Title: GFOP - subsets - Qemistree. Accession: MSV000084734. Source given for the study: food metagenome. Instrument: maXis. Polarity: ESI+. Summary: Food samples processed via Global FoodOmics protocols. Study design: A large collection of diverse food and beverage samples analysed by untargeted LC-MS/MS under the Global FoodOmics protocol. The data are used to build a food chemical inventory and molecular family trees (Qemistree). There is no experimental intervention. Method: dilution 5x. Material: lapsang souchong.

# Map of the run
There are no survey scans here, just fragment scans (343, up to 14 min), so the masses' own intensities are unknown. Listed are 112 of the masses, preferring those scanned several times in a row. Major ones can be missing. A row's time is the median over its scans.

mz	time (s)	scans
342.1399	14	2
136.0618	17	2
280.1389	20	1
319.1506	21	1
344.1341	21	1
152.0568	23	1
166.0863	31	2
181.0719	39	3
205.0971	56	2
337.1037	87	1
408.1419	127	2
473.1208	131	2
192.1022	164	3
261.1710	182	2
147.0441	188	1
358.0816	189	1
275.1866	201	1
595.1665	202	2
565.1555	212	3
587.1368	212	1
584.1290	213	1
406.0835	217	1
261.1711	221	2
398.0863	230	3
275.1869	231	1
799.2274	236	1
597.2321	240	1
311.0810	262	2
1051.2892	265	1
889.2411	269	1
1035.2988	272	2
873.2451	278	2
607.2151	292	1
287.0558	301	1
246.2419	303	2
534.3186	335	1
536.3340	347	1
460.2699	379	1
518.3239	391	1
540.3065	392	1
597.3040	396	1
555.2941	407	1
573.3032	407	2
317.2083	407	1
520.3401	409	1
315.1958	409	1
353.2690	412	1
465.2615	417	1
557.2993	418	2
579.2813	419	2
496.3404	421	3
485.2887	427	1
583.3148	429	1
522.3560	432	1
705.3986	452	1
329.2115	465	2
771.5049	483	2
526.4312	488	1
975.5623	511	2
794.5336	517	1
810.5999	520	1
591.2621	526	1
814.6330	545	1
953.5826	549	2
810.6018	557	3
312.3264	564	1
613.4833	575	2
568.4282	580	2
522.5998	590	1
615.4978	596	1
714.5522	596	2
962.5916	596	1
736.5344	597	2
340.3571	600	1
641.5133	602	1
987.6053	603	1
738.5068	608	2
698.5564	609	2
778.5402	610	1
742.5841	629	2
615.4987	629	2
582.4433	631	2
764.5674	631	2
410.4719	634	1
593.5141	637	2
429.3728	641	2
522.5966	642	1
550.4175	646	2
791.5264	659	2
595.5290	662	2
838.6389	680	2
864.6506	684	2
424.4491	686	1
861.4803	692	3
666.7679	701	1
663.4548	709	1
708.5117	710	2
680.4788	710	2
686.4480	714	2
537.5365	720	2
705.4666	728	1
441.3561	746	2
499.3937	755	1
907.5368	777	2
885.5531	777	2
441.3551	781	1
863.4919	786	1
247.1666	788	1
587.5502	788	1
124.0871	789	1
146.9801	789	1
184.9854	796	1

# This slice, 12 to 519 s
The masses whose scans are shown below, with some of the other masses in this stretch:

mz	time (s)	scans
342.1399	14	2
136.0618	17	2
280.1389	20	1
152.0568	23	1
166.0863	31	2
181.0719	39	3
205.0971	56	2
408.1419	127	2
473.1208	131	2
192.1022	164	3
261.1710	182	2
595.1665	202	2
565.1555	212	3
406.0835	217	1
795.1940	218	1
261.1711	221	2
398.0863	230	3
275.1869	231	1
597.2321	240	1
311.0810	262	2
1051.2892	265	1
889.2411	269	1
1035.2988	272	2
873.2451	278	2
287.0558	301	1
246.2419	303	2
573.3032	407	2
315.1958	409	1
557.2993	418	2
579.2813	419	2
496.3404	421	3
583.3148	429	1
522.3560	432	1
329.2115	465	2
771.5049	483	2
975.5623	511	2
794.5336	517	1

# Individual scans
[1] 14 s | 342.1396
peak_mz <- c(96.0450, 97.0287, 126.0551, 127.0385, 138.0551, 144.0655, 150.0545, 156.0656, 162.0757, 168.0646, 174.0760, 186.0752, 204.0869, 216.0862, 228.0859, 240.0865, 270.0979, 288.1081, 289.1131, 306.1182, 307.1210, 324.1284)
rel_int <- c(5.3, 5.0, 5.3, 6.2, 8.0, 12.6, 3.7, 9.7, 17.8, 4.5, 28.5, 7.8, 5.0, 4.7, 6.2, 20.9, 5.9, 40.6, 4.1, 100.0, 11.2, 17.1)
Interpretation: C12H24NO10+; most likely C12H23NO10 as [M+H]+. No structure assigned. (p = 0.97).
Fragment ions:
  96.0450 C5H6NO+
  97.0287 C5H5O2+
  126.0551 C6H8NO2+
  127.0385 C6H7O3+
  138.0551 C7H8NO2+
  144.0655 C6H10NO3+
  156.0656 C7H10NO3+
  162.0757 C6H12NO4+
  174.0760 C7H12NO4+
  186.0752 C8H12NO4+
  204.0869 C8H14NO5+
  216.0862 C9H14NO5+
  228.0859 C10H14NO5+
  240.0865 C11H14NO5+
  270.0979 C12H16NO6+
  288.1081 C12H18NO7+ loss of 3 H2O
  306.1182 C12H20NO8+ loss of 2 H2O
  324.1284 C12H22NO9+ loss of H2O

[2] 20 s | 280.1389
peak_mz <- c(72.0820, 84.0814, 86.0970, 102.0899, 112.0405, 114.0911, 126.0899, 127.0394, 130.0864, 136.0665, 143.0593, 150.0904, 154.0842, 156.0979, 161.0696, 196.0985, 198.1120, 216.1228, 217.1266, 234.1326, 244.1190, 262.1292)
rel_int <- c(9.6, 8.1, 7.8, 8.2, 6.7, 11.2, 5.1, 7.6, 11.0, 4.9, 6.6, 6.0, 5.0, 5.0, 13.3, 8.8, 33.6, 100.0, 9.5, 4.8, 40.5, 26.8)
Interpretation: C11H22NO7+; most likely C11H21NO7 as [M+H]+. No structure assigned. (p = 0.99).
Ranked candidates for C11H21NO7 [M+H]+:
  CC(C)C(NCC(=O)C(O)C(O)C(O)CO)C(=O)O 0.22
  N-(1-Deoxy-1-fructosyl)valine, CC(C)C(NCC1(O)OC(CO)C(O)C1O)C(=O)O 0.20
  N-(1-deoxy-fructopyranos-1-yl)-valine betaine, CC(C)C(NCC1(O)OCC(O)C(O)C1O)C(=O)O 0.19
  CC(C)C(NC(C=O)C(O)C(O)C(O)CO)C(=O)O 0.08
  none of these 0.31
Fragment ions:
  84.0814 C5H10N+
  86.0970 C5H12N+
  114.0911 C6H12NO+
  127.0394 C6H7O3+
  130.0864 C6H12NO2+
  150.0904 C9H12NO+
  198.1120 C10H16NO3+
  216.1228 C10H18NO4+ loss of CH2O2 + H2O
  234.1326 C10H20NO5+ loss of CH2O2
  244.1190 C11H18NO5+ loss of 2 H2O
  262.1292 C11H20NO6+ loss of H2O

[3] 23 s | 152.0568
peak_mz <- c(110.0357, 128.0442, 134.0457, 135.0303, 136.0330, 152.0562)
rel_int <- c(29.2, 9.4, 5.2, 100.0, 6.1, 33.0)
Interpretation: Ion formula C5H6N5O+; adduct and structure open. (p = 1.00). Likely class: Imidazopyrimidines.
Fragment ions:
  110.0357 C4H4N3O+ loss of CH2N2
  134.0457 C5H4N5+ loss of H2O
  135.0303 C5H3N4O+ loss of NH3
  152.0562 precursor

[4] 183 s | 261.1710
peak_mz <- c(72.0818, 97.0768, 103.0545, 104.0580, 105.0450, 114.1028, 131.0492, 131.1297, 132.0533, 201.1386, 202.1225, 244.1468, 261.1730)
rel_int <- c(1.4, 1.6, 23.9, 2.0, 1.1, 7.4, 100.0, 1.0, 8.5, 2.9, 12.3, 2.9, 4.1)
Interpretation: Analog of Coumaroyl agmatine (NC(N)=NCCCCNC(=O)C=Cc1ccc(O)cc1); mass difference -15.9949, -O. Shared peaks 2, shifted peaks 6. Ion C14H21N4O+, neutral C14H20N4O. Most simply one oxygen fewer (a deoxy form), position undetermined.
Fragment ions:
  72.0818 C4H10N+
  103.0545 C8H7+
  114.1028 C5H12N3+
  131.0492 C9H7O+
  131.1297 C5H15N4+
  201.1386 C13H17N2+ loss of CH4N2O
  202.1225 C13H16NO+ loss of CH5N3
  261.1730 precursor

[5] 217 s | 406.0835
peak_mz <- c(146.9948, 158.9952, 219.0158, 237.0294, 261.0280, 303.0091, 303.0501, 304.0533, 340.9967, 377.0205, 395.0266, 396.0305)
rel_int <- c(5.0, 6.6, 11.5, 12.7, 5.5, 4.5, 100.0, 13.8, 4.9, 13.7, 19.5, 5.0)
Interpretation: Formula C19H14F3N3O2S ([M+H]+), rings plus double bonds: 13. No structure assigned.
Fragment ions:
  261.0280 C13H4F3N2O+
  303.0091 C16H6F3OS+
  303.0501 C16H8F3NO2+•

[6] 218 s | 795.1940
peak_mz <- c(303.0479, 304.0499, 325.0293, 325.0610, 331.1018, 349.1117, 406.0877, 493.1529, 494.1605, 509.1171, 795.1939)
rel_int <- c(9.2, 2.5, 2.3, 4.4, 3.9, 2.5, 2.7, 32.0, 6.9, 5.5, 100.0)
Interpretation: C33H40NaO21+; most likely C33H40O21 as [M+Na]+. No structure assigned. (p = 0.95).
Ranked candidates for C33H40O21 [M+Na]+:
  quercetin-3-O-glc-1-3-rham-1-6-glucoside, CC1OC(OCC2OC(Oc3c(-c4ccc(O)c(O)c4)oc4cc(O)cc(O)c4c3=O)C(O)C(O)C2O)C(O)C(OC2OC(CO)C(O)C(O)C2O)C1O 0.11
  Quercetin 3-O-glucosylrutinoside, CC1OC(OCC2OC(Oc3c(-c4ccc(O)c(O)c4)oc4cc(O)cc(O)c4c3=O)C(O)C(O)C2O)C(O)C(O)C1OC1OC(CO)C(O)C(O)C1O 0.04
  none of these 0.85
Fragment ions:
  303.0479 C13H12NaO7+
  331.1018 C14H19O9+
  493.1529 C18H30NaO14+
  795.1939 precursor

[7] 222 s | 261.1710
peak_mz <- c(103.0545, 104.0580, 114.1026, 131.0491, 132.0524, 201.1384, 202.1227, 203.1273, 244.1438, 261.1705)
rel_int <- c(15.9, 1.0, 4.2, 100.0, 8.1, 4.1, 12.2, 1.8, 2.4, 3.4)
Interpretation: C14H21N4O+; most likely C14H20N4O as [M+H]+. No structure assigned. (p = 0.98).
Ranked candidates for C14H20N4O [M+H]+:
  N-[4-(diaminomethylideneamino)butyl]-3-phenylprop-2-enamide, N=C(N)NCCCCNC(=O)C=Cc1ccccc1 (in silico) 0.23
  none of these 0.77
Fragment ions:
  103.0545 C8H7+
  114.1026 C5H12N3+
  131.0491 C9H7O+
  201.1384 C13H17N2+ loss of CH4N2O
  202.1227 C13H16NO+ loss of CH5N3
  261.1705 precursor

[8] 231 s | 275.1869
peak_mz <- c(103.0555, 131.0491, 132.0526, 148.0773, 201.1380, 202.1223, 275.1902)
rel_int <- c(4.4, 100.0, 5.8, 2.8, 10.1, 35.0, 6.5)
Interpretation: C15H23N4O+; most likely C15H22N4O as [M+H]+. No structure assigned. (p = 0.94).
Ranked candidates for C15H22N4O [M+H]+:
  CNC(=N)NCCCCNC(=O)C=Cc1ccccc1 (in silico) 0.22
  none of these 0.78
Fragment ions:
  131.0491 C9H7O+
  201.1380 C13H17N2+ loss of C2H6N2O
  202.1223 C13H16NO+ loss of C2H7N3

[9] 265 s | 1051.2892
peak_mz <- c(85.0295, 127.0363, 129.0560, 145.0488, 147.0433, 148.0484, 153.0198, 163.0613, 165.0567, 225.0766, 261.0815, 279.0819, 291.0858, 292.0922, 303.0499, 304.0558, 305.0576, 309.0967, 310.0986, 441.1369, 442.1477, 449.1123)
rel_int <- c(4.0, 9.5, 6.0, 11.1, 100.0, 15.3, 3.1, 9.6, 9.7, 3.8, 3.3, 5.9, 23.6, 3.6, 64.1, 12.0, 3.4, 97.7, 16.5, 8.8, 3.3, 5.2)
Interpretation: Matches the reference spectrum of Camelliquercetiside A. Formula C47H54O27, ion [M+H]+, structure CC1OC(OCC2OC(Oc3c(-c4ccc(O)c(O)c4)oc4cc(O)cc(O)c4c3=O)C(OC(=O)C=Cc3ccc(O)cc3)C(OC3OCC(O)C(O)C3O)C2O)C(O)C(OC2OC(CO)C(O)C(O)C2O)C1O. Stereochemistry is not determined.
Fragment ions:
  145.0488 C6H9O4+
  147.0433 C9H7O2+
  261.0815 C7H17O10+
  291.0858 C15H15O6+
  303.0499 C15H11O7+
  309.0967 C15H17O7+

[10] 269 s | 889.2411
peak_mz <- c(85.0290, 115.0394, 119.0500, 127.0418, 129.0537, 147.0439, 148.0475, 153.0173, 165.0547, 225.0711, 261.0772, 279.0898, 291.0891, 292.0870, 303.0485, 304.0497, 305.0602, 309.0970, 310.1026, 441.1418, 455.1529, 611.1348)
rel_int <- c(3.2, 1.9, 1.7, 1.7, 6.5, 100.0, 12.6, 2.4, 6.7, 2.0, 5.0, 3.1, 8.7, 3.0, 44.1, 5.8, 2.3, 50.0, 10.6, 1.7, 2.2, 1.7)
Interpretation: C41H44O22, seen as [M+H]+. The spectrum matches camelliquercetiside C, CC1OC(OCC2OC(Oc3c(-c4ccc(O)c(O)c4)oc4cc(O)cc(O)c4c3=O)C(OC(=O)C=Cc3ccc(O)cc3)C(OC3OCC(O)C(O)C3O)C2O)C(O)C(O)C1O (MSI level 2). A positional isomer or stereoisomer could give the same spectrum.
Fragment ions:
  119.0500 C8H7O+
  129.0537 C6H9O3+
  147.0439 C9H7O2+
  165.0547 C9H9O3+
  309.0970 C15H17O7+
  455.1529 C21H27O11+

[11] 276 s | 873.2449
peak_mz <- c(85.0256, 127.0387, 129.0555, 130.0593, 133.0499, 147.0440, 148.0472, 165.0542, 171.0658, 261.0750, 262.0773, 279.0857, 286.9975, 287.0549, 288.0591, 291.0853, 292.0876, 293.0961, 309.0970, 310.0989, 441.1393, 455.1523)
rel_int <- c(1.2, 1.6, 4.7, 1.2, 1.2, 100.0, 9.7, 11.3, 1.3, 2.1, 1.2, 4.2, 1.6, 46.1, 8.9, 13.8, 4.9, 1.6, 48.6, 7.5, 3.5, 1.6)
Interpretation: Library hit: camellikaempferoside A; C41H44O21; [M+H]+; CC1OC(OCC2OC(Oc3c(-c4ccc(O)cc4)oc4cc(O)cc(O)c4c3=O)C(OC(=O)C=Cc3ccc(O)cc3)C(OC3OCC(O)C(O)C3O)C2O)C(O)C(O)C1O. Stereochemistry is not determined.
Fragment ions:
  127.0387 C6H7O3+
  129.0555 C6H9O3+
  147.0440 C9H7O2+
  165.0542 C9H9O3+
  261.0750 C14H13O5+
  279.0857 C14H15O6+
  287.0549 C15H11O6+
  291.0853 C15H15O6+
  293.0961 C22H13O+
  309.0970 C15H17O7+
  441.1393 C20H25O11+

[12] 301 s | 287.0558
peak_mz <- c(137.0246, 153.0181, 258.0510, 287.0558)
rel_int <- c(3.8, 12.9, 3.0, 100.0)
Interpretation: Ion formula C15H11O6+; adduct and structure open. (p = 1.00).
Fragment ions:
  153.0181 C7H5O4+
  287.0558 precursor

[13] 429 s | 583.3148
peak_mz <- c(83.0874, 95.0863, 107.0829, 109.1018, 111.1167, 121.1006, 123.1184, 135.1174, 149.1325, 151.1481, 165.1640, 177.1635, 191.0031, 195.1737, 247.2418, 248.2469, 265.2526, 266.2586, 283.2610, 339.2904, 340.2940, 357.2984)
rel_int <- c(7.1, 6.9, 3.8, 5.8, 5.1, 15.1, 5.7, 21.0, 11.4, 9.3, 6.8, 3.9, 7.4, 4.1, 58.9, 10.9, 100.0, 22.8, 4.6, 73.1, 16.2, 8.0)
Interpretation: C27H51O11S+; most likely C27H50O11S as [M+H]+. No structure assigned. (p = 0.93).
Fragment ions:
  95.0863 C7H11+
  109.1018 C8H13+
  111.1167 C8H15+
  121.1006 C9H13+
  135.1174 C10H15+
  149.1325 C11H17+
  151.1481 C11H19+
  165.1640 C12H21+
  195.1737 C13H23O+
  247.2418 C18H31+
  265.2526 C18H33O+
  339.2904 C21H39O3+
  357.2984 C21H41O4+

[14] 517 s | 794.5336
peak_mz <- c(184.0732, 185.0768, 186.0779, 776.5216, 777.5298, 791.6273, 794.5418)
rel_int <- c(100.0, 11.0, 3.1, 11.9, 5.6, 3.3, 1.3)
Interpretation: Lipid PC 36:6;O (C44H76NO9P, [M+H]+); chains and positions are not fixed. (p = 0.92).
Fragment ions:
  184.0732 C5H15NO4P+
  776.5216 C44H75NO8P+ loss of H2O
  794.5418 precursor

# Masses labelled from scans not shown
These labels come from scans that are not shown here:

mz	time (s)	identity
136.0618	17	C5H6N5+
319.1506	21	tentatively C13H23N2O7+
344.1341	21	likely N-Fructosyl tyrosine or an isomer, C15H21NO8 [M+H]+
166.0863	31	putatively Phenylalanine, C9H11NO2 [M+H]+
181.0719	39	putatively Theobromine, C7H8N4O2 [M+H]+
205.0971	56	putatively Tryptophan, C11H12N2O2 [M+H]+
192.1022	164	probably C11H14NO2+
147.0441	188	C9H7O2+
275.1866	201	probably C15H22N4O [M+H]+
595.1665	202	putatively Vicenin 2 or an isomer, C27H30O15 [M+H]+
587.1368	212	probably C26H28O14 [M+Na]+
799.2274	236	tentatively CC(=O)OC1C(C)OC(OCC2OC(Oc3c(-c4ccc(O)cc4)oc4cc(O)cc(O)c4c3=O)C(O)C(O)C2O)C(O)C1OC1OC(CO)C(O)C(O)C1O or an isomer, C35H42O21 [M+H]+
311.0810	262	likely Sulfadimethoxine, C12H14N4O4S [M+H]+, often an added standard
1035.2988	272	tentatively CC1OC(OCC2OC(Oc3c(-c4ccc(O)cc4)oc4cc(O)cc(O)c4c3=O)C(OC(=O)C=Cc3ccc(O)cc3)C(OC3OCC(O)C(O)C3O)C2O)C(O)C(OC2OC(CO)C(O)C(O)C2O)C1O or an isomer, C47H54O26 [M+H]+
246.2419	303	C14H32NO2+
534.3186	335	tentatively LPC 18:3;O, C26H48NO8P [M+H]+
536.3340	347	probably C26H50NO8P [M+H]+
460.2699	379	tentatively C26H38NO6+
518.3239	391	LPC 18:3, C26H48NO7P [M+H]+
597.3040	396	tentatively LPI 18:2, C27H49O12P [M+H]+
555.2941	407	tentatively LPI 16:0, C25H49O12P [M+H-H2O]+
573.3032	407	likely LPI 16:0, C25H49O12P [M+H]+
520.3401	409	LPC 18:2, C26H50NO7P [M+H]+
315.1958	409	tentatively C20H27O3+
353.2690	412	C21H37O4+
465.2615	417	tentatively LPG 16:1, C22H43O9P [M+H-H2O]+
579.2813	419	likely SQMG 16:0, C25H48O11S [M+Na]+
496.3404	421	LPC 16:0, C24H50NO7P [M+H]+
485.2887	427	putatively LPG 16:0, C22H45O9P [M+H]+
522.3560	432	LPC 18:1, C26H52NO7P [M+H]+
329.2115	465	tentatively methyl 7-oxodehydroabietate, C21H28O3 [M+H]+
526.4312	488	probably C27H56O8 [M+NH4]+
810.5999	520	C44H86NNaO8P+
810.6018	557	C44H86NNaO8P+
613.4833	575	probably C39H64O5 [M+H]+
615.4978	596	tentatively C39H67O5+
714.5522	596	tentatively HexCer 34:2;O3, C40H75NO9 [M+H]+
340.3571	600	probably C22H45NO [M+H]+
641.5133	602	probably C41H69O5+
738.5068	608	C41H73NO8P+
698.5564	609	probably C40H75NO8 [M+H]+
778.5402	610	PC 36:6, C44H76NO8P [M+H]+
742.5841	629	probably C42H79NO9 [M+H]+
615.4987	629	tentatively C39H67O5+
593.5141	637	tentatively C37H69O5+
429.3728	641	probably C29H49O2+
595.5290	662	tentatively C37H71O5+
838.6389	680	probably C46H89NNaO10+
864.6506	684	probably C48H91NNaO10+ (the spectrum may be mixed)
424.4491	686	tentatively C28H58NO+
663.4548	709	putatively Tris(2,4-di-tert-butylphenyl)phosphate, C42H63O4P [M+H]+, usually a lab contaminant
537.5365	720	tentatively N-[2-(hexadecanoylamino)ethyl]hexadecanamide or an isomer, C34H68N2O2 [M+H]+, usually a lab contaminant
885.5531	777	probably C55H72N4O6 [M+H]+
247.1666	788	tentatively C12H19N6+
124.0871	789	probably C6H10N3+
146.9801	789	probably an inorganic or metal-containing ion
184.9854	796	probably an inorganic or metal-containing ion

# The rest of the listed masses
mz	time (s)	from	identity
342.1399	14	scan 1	probably C12H23NO10 [M+H]+
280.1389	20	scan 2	probably C11H21NO7 [M+H]+
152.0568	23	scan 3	C5H6N5O+
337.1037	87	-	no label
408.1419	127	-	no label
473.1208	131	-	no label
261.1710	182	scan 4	C14H21N4O+
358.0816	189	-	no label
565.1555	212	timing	probably [M+H]+ of the molecule that gives 587.1368 (C26H28O14)
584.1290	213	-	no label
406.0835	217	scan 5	probably C19H14F3N3O2S [M+H]+
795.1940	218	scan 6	probably C33H40O21 [M+Na]+
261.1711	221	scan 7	probably C14H20N4O [M+H]+
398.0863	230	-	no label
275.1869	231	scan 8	probably C15H22N4O [M+H]+
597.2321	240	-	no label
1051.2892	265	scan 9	putatively Camelliquercetiside A or an isomer, C47H54O27 [M+H]+
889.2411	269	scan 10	putatively camelliquercetiside C or an isomer, C41H44O22 [M+H]+
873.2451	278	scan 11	putatively camellikaempferoside A or an isomer, C41H44O21 [M+H]+
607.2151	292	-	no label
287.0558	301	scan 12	C15H11O6+
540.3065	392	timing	probably [M+Na]+ of the molecule that gives 518.3239 (LPC 18:3)
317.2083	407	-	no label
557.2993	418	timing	probably [M+H]+ of the molecule that gives 579.2813 (likely SQMG 16:0)
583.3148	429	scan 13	probably C27H50O11S [M+H]+
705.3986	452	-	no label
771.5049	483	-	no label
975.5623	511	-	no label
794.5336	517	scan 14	PC 36:6;O, C44H76NO9P [M+H]+
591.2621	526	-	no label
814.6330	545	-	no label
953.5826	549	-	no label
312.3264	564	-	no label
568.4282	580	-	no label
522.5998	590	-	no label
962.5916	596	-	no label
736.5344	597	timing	probably [M+Na]+ of the molecule that gives 714.5522 (tentatively HexCer 34:2;O3)
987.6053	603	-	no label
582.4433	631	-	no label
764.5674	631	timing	probably [M+Na]+ of the molecule that gives 742.5841 (C42H79NO9)
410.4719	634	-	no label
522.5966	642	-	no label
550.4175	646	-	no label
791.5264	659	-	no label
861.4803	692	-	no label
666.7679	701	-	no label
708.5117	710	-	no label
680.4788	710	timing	probably [M+NH4]+ of the molecule that gives 663.4548 (putatively Tris(2,4-di-tert-butylphenyl)phosphate), usually a lab contaminant
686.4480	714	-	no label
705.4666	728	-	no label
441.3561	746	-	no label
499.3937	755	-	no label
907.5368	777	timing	probably [M+Na]+ of the molecule that gives 885.5531 (C55H72N4O6)
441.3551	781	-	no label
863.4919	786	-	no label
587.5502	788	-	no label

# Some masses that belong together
- At 212 s, 2 masses probably come from one molecule, C26H28O14: 587.1368 [M+Na]+ and 565.1555 [M+H]+.
- At 391 s, 2 masses probably come from one molecule, LPC 18:3 (C26H48NO7P): 518.3239 [M+H]+ and 540.3065 [M+Na]+.
- At 419 s, 2 masses probably come from one molecule, likely SQMG 16:0 (C25H48O11S): 579.2813 [M+Na]+ and 557.2993 [M+H]+.
- At 596 s, 2 masses probably come from one molecule, tentatively HexCer 34:2;O3 (C40H75NO9): 714.5522 [M+H]+ and 736.5344 [M+Na]+.
- At 629 s, 2 masses probably come from one molecule, C42H79NO9: 742.5841 [M+H]+ and 764.5674 [M+Na]+.
- At 709 s, 2 masses probably come from one molecule, putatively Tris(2,4-di-tert-butylphenyl)phosphate (C42H63O4P), usually a lab contaminant: 663.4548 [M+H]+ and 680.4788 [M+NH4]+.
- At 777 s, 2 masses probably come from one molecule, C55H72N4O6: 885.5531 [M+H]+ and 907.5368 [M+Na]+.